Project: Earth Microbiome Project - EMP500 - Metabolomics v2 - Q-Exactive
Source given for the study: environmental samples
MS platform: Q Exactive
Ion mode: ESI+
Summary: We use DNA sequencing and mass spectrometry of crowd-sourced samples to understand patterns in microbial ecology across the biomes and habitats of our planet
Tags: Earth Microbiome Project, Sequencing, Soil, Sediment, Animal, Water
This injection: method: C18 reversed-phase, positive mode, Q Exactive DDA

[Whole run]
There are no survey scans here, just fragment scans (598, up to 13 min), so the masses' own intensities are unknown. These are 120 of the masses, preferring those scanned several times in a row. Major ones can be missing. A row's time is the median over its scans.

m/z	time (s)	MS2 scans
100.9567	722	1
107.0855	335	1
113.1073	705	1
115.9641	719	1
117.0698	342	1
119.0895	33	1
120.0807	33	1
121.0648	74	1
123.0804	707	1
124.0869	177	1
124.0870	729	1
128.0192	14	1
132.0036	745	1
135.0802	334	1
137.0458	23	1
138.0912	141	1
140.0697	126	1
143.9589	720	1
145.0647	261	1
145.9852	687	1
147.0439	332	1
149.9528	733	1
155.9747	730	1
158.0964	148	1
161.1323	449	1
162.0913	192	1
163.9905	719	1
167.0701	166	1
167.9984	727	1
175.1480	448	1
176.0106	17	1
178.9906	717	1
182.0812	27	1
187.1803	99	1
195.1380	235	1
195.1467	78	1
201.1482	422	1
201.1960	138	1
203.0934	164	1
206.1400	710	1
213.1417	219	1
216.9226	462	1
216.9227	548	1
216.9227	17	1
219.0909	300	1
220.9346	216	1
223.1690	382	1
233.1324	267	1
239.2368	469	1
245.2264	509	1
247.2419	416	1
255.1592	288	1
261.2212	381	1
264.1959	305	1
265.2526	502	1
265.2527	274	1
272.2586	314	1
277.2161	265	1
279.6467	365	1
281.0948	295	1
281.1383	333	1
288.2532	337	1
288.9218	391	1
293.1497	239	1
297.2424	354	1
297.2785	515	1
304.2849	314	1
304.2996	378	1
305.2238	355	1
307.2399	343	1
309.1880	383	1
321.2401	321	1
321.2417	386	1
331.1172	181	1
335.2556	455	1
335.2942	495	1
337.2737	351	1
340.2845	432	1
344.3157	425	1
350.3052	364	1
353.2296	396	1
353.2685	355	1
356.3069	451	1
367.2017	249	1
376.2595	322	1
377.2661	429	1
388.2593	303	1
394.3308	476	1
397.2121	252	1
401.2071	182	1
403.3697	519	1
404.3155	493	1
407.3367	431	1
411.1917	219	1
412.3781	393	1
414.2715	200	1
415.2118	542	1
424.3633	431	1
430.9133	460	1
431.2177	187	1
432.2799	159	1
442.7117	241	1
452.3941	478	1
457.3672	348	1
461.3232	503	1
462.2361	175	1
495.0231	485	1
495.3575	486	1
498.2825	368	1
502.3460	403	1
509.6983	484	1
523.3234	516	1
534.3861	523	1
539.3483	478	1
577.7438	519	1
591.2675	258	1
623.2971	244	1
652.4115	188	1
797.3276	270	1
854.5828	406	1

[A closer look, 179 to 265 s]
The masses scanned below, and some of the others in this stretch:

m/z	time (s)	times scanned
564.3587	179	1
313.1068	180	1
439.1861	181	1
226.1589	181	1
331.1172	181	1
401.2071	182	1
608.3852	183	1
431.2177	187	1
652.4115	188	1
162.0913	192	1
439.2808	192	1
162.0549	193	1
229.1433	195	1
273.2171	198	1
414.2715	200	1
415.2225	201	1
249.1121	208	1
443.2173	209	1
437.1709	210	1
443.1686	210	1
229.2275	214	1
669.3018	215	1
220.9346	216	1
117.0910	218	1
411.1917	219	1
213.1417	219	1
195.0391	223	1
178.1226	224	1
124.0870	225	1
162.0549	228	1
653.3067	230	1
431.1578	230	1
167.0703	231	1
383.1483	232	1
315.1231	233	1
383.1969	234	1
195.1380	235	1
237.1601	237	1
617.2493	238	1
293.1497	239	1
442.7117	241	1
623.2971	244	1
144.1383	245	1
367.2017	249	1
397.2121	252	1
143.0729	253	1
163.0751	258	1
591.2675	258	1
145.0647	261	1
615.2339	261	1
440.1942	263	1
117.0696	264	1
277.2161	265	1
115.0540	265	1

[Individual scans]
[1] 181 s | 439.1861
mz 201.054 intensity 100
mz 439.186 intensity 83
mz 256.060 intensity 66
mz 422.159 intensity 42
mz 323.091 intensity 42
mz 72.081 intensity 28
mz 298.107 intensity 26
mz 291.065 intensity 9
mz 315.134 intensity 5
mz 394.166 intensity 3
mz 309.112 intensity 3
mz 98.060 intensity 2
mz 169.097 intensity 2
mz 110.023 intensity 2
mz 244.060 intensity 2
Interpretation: Best ion formula, uncertain: C24H27N2O6+. Confidence 0.88.

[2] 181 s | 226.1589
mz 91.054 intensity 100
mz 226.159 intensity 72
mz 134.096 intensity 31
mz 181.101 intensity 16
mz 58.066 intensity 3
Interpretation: Composition C16H20N+; not identified further. Confidence 1.00. Class: Benzene and substituted derivatives.

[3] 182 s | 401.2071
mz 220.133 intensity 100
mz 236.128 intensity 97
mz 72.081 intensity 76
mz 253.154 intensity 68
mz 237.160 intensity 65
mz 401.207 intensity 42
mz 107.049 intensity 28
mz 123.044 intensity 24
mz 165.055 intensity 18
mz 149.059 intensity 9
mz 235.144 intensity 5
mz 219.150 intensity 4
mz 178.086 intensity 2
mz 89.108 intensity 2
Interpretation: Likely formula C22H28N2O5 ([M+H]+, ion C22H29N2O5+). Confidence 0.99. Class: Phenols.
Ranked candidates for C22H28N2O5 [M+H]+:
- O=C(CCc1ccc(O)cc1)NCCCCNC(=O)CCc1ccc(O)c(O)c1 (in silico), p=21%
- not listed, p=79%

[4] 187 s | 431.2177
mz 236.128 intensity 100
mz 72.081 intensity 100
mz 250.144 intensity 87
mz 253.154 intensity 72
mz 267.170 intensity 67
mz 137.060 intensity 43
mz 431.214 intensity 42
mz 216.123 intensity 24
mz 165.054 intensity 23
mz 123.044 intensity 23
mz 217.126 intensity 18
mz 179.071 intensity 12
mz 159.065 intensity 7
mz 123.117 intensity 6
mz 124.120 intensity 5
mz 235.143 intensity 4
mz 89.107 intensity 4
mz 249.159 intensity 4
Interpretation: Likely formula C23H30N2O6 ([M+H]+, ion C23H31N2O6+). Confidence 0.98. Class: Phenols.
Ranked candidates for C23H30N2O6 [M+H]+:
- COc1cc(CCC(=O)NCCCCNC(=O)CCc2ccc(O)c(O)c2)ccc1O (in silico), p=20%
- COc1ccc(CCC(=O)NCCCCNC(=O)CCc2ccc(O)c(O)c2)cc1O (in silico), p=3%
- not listed, p=77%

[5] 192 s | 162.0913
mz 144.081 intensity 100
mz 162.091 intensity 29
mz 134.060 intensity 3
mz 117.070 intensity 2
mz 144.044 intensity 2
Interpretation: Likely formula C10H11NO ([M+H]+, ion C10H12NO+). Confidence 0.97. Class: Indoles and derivatives.
Ranked candidates for C10H11NO [M+H]+:
- Indole-3-ethanol, OCCc1c[nH]c2ccccc12, p=32%
- 2-(2H-isoindol-5-yl)ethanol, OCCc1ccc2c[nH]cc2c1, p=3%
- not listed, p=65%

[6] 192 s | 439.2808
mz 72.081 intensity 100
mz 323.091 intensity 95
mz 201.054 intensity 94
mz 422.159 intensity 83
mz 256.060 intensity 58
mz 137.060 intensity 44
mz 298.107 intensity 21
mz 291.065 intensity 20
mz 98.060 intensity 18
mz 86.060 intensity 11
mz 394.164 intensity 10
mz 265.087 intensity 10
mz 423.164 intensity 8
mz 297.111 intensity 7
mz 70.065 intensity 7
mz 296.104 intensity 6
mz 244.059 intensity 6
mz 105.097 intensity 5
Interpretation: By mass alone: 137.060 C8H9O2+, 98.060 C5H8NO+, 86.060 C4H8NO+, 72.081 C4H10N+, 70.065 C4H8N+.

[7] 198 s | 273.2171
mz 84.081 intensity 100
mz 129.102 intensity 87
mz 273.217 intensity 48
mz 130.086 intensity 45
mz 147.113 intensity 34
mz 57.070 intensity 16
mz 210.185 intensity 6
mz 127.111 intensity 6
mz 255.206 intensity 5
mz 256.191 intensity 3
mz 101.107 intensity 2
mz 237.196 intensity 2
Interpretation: [M+H]+, C14H28N2O3, CCCCCCCC(=O)NC(CCCCN)C(=O)O, Lys-C8:0 [level 2]

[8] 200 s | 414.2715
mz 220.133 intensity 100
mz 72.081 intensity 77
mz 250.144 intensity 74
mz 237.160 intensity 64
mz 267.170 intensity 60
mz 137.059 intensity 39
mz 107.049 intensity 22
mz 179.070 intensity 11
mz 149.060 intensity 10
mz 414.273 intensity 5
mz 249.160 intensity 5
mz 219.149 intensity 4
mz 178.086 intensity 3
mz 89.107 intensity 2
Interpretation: Best ion formula, uncertain: C19H36N5O5+. A better scan would help confirm this. Confidence 0.68.
Ranked candidates for C19H35N5O5 [M+H]+:
- CC(C)CC(N)C(=O)NCC(=O)N1CCCC1C(=O)NC(CCCCN)C(=O)O (in silico), p=8%
- CCC(C)C(N)C(=O)NCC(=O)N1CCCC1C(=O)NC(CCCCN)C(=O)O (in silico), p=3%
- not listed, p=89%

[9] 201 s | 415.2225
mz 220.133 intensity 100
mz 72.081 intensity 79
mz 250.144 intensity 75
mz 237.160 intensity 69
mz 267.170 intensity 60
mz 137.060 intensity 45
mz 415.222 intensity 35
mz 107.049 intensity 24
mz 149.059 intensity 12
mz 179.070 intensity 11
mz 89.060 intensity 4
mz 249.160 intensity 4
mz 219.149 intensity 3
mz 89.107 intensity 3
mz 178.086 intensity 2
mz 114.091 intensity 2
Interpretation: Likely formula C23H30N2O5 ([M+H]+, ion C23H31N2O5+). Confidence 0.98. Class: Phenols.
Ranked candidates for C23H30N2O5 [M+H]+:
- COc1cc(CCC(=O)NCCCCNC(=O)CCc2ccc(O)cc2)ccc1O (in silico), p=20%
- not listed, p=80%

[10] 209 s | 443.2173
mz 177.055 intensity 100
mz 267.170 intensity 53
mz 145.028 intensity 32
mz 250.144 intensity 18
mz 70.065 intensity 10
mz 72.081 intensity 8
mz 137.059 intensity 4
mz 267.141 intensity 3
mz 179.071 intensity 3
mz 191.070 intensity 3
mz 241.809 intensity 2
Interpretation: Composition C24H31N2O6+; not identified further. Confidence 0.95. Class: Cinnamic acids and derivatives.

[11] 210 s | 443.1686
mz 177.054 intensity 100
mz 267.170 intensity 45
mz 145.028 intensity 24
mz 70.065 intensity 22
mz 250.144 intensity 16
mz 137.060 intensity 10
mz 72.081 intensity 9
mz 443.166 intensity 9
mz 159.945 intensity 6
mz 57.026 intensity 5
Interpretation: Candidate ion formulas, none certain: C23H24N4NaO4+ 0.09. By mass alone: 137.060 C8H9O2+, 72.081 C4H10N+, 70.065 C4H8N+. Commonly read as 70.065 (proline immonium), though other structures fit.

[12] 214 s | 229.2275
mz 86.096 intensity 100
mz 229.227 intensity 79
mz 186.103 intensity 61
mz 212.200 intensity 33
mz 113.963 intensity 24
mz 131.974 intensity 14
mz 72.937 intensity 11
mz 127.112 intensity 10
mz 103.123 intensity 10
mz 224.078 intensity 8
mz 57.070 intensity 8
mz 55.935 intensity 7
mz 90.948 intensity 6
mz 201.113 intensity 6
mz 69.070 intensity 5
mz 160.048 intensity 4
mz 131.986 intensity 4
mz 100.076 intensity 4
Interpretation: Likely formula C13H28N2O ([M+H]+, ion C13H29N2O+). A better scan would help confirm this. Confidence 0.76.
Ranked candidates for C13H28N2O [M+H]+:
- N-(5-aminopentyl)octanamide, CCCCCCCC(=O)NCCCCCN (in silico), p=12%
- N-(4-aminobutyl)nonanamide, CCCCCCCCC(=O)NCCCCN (in silico), p=4%
- not listed, p=84%

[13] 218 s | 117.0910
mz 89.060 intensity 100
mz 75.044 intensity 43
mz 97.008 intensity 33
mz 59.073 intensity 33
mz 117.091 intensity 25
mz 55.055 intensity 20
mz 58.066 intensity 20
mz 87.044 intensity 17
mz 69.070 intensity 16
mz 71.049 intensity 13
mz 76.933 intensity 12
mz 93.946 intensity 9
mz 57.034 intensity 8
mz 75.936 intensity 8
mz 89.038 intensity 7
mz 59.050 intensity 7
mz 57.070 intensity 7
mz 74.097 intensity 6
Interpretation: Likely formula C6H12O2 ([M+H]+, ion C6H13O2+). Confidence 0.83.

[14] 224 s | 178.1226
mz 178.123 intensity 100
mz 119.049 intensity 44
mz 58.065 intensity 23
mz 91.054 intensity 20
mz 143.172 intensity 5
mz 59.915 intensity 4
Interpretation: Composition C11H16NO+; not identified further. Confidence 1.00.
Ranked candidates for C11H16NO [M]+:
- (3-formylphenyl)methyl-trimethylazanium, C[N+](C)(C)Cc1cccc(C=O)c1, p=34%
- (2-formylphenyl)methyl-trimethylazanium, C[N+](C)(C)Cc1ccccc1C=O, p=27%
- trimethyl(phenacyl)azanium, C[N+](C)(C)CC(=O)c1ccccc1, p=16%
- (4-formylphenyl)methyl-trimethylazanium, C[N+](C)(C)Cc1ccc(C=O)cc1, p=4%
- not listed, p=19%

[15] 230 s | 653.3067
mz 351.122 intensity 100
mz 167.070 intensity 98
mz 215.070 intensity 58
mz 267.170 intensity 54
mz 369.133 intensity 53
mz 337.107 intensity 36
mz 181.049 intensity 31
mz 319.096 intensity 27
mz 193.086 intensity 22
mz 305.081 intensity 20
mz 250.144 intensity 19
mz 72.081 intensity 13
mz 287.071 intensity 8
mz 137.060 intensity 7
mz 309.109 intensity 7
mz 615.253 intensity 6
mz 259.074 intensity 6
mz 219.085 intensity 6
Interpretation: Candidate ion formulas, none certain: C35H45N2O10+ 0.19. By mass alone: 167.070 C9H11O3+, 137.060 C8H9O2+, 72.081 C4H10N+.

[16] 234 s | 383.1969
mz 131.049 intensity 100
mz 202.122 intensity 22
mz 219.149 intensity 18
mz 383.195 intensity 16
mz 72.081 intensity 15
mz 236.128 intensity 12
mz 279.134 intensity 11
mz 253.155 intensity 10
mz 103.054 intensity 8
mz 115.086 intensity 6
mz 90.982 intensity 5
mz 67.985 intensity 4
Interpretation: Likely formula C22H26N2O4 ([M+H]+, ion C22H27N2O4+). Confidence 0.97. Class: Cinnamic acids and derivatives.
Ranked candidates for C22H26N2O4 [M+H]+:
- O=C(C=Cc1ccccc1)NCCCCNC(=O)CCc1ccc(O)c(O)c1 (in silico), p=19%
- not listed, p=81%

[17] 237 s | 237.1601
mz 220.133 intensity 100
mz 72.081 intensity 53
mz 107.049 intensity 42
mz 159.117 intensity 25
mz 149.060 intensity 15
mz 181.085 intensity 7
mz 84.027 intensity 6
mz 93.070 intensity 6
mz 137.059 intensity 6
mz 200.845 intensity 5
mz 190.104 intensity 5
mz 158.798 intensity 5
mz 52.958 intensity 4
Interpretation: Tentatively N-(4-aminobutyl)-3-(4-hydroxyphenyl)propanimidic acid, NCCCCNC(=O)CCc1ccc(O)cc1 or a related isomer (C13H20N2O2, [M+H]+). Confidence 0.51.
Ranked candidates for C13H20N2O2 [M+H]+:
- N-(4-aminobutyl)-3-(4-hydroxyphenyl)propanimidic acid, NCCCCNC(=O)CCc1ccc(O)cc1, p=35%
- N-(4-aminobutyl)-3-(2-hydroxyphenyl)propanamide, NCCCCNC(=O)CCc1ccccc1O, p=4%
- not listed, p=61%

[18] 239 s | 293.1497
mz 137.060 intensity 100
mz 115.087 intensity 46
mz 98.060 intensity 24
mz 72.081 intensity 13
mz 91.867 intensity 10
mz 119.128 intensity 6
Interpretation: Composition C15H21N2O4+; not identified further. Confidence 0.98.

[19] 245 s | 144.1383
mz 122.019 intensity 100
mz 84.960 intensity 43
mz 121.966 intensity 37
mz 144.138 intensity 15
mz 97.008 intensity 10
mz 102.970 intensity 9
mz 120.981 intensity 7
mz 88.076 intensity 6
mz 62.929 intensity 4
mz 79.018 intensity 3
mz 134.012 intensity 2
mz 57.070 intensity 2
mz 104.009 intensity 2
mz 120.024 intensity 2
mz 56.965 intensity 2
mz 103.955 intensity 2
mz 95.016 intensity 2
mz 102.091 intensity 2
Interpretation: Composition C8H18NO+; not identified further. Some main peaks are unassigned, so the spectrum may be mixed.

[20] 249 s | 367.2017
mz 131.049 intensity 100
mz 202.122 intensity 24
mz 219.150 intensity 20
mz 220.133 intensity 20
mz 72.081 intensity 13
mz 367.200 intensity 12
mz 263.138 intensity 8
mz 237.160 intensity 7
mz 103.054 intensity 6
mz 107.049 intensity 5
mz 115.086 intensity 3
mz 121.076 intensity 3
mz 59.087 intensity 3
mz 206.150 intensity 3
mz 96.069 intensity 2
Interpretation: Likely formula C22H26N2O3 ([M+H]+, ion C22H27N2O3+). Confidence 0.89.
Ranked candidates for C22H26N2O3 [M+H]+:
- O=C(C=Cc1ccccc1)NCCCCNC(=O)CCc1ccc(O)cc1 (in silico), p=13%
- O=C(C=Cc1ccccc1)NCCCCNC(=O)C(O)Cc1ccccc1 (in silico), p=5%
- not listed, p=82%

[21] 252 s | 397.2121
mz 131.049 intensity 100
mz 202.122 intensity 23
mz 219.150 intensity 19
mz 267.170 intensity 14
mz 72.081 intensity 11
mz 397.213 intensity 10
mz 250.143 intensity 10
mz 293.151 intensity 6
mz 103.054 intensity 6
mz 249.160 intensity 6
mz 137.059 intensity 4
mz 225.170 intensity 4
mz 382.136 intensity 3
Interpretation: Likely formula C23H28N2O4 ([M+H]+, ion C23H29N2O4+). Confidence 0.92. Class: Cinnamic acids and derivatives.
Ranked candidates for C23H28N2O4 [M+H]+:
- COc1cc(CCC(=O)NCCCCNC(=O)C=Cc2ccccc2)ccc1O (in silico), p=20%
- not listed, p=80%

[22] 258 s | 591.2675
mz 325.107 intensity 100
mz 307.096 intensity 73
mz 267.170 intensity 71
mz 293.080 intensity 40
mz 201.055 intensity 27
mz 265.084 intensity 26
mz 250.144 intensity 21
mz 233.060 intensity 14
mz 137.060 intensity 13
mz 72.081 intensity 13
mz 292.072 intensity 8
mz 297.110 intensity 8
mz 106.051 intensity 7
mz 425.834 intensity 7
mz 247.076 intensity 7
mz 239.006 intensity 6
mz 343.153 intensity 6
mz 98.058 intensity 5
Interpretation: Candidate ion formulas, none certain: C31H40N2NaO8+ 0.21. By mass alone: 137.060 C8H9O2+, 72.081 C4H10N+.

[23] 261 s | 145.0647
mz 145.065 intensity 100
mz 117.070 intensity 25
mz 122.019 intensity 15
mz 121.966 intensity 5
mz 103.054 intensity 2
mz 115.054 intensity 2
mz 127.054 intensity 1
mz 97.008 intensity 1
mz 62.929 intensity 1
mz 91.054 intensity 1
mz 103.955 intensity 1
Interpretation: Composition C10H9O+; not identified further. Confidence 1.00.

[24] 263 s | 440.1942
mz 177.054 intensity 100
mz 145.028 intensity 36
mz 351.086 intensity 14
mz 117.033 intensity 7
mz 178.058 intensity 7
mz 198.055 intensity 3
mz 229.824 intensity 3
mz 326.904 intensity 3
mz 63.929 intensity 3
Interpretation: Best ion formula, uncertain: C25H27N3NaO3+. Another ion of the same compound would help confirm this. Confidence 0.59.

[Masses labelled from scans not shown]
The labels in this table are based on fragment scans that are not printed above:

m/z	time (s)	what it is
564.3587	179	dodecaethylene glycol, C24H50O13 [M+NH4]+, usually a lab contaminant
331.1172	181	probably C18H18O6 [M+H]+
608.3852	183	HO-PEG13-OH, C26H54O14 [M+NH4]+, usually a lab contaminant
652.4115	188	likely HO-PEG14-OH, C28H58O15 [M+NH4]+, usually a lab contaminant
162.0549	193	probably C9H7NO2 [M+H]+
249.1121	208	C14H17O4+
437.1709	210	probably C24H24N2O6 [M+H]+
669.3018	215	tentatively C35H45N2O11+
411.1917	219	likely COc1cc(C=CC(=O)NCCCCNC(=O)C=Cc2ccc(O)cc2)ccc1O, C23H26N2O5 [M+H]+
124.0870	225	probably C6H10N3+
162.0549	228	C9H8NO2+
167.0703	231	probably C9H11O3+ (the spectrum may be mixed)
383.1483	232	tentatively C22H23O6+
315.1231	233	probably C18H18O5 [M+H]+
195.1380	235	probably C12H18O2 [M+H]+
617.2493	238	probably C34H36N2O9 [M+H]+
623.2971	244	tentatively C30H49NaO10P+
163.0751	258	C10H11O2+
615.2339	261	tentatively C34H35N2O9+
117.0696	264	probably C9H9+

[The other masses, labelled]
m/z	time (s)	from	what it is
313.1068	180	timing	probably [M+H-H2O]+ of the molecule that gives 331.1172 (C18H18O6)
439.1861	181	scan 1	tentatively C24H27N2O6+
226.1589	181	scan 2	C16H20N+
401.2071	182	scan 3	probably C22H28N2O5 [M+H]+
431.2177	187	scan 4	probably C23H30N2O6 [M+H]+
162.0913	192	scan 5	probably C10H11NO [M+H]+
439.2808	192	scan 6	no label
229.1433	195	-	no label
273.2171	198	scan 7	putatively Lys-C8:0, C14H28N2O3 [M+H]+
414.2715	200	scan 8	tentatively C19H36N5O5+
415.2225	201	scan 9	probably C23H30N2O5 [M+H]+
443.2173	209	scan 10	C24H31N2O6+
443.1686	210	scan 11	no label
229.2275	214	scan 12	probably C13H28N2O [M+H]+
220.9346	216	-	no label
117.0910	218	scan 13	probably C6H12O2 [M+H]+
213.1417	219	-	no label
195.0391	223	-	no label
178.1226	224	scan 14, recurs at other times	C11H16NO+ (perhaps background, or a peak's tail)
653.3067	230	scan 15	no label
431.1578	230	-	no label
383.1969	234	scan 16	probably C22H26N2O4 [M+H]+
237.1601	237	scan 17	tentatively N-(4-aminobutyl)-3-(4-hydroxyphenyl)propanimidic acid or an isomer, C13H20N2O2 [M+H]+
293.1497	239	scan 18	C15H21N2O4+
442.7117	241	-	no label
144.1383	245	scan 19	probably C8H18NO+ (the spectrum may be mixed)
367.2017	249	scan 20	probably C22H26N2O3 [M+H]+
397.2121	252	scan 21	probably C23H28N2O4 [M+H]+
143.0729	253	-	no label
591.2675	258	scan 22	no label
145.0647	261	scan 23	C10H9O+
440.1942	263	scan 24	tentatively C25H27N3NaO3+
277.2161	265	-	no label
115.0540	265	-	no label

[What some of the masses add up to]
- At 181 s, 2 masses probably come from one molecule, C18H18O6: 331.1172 [M+H]+ and 313.1068 [M+H-H2O]+.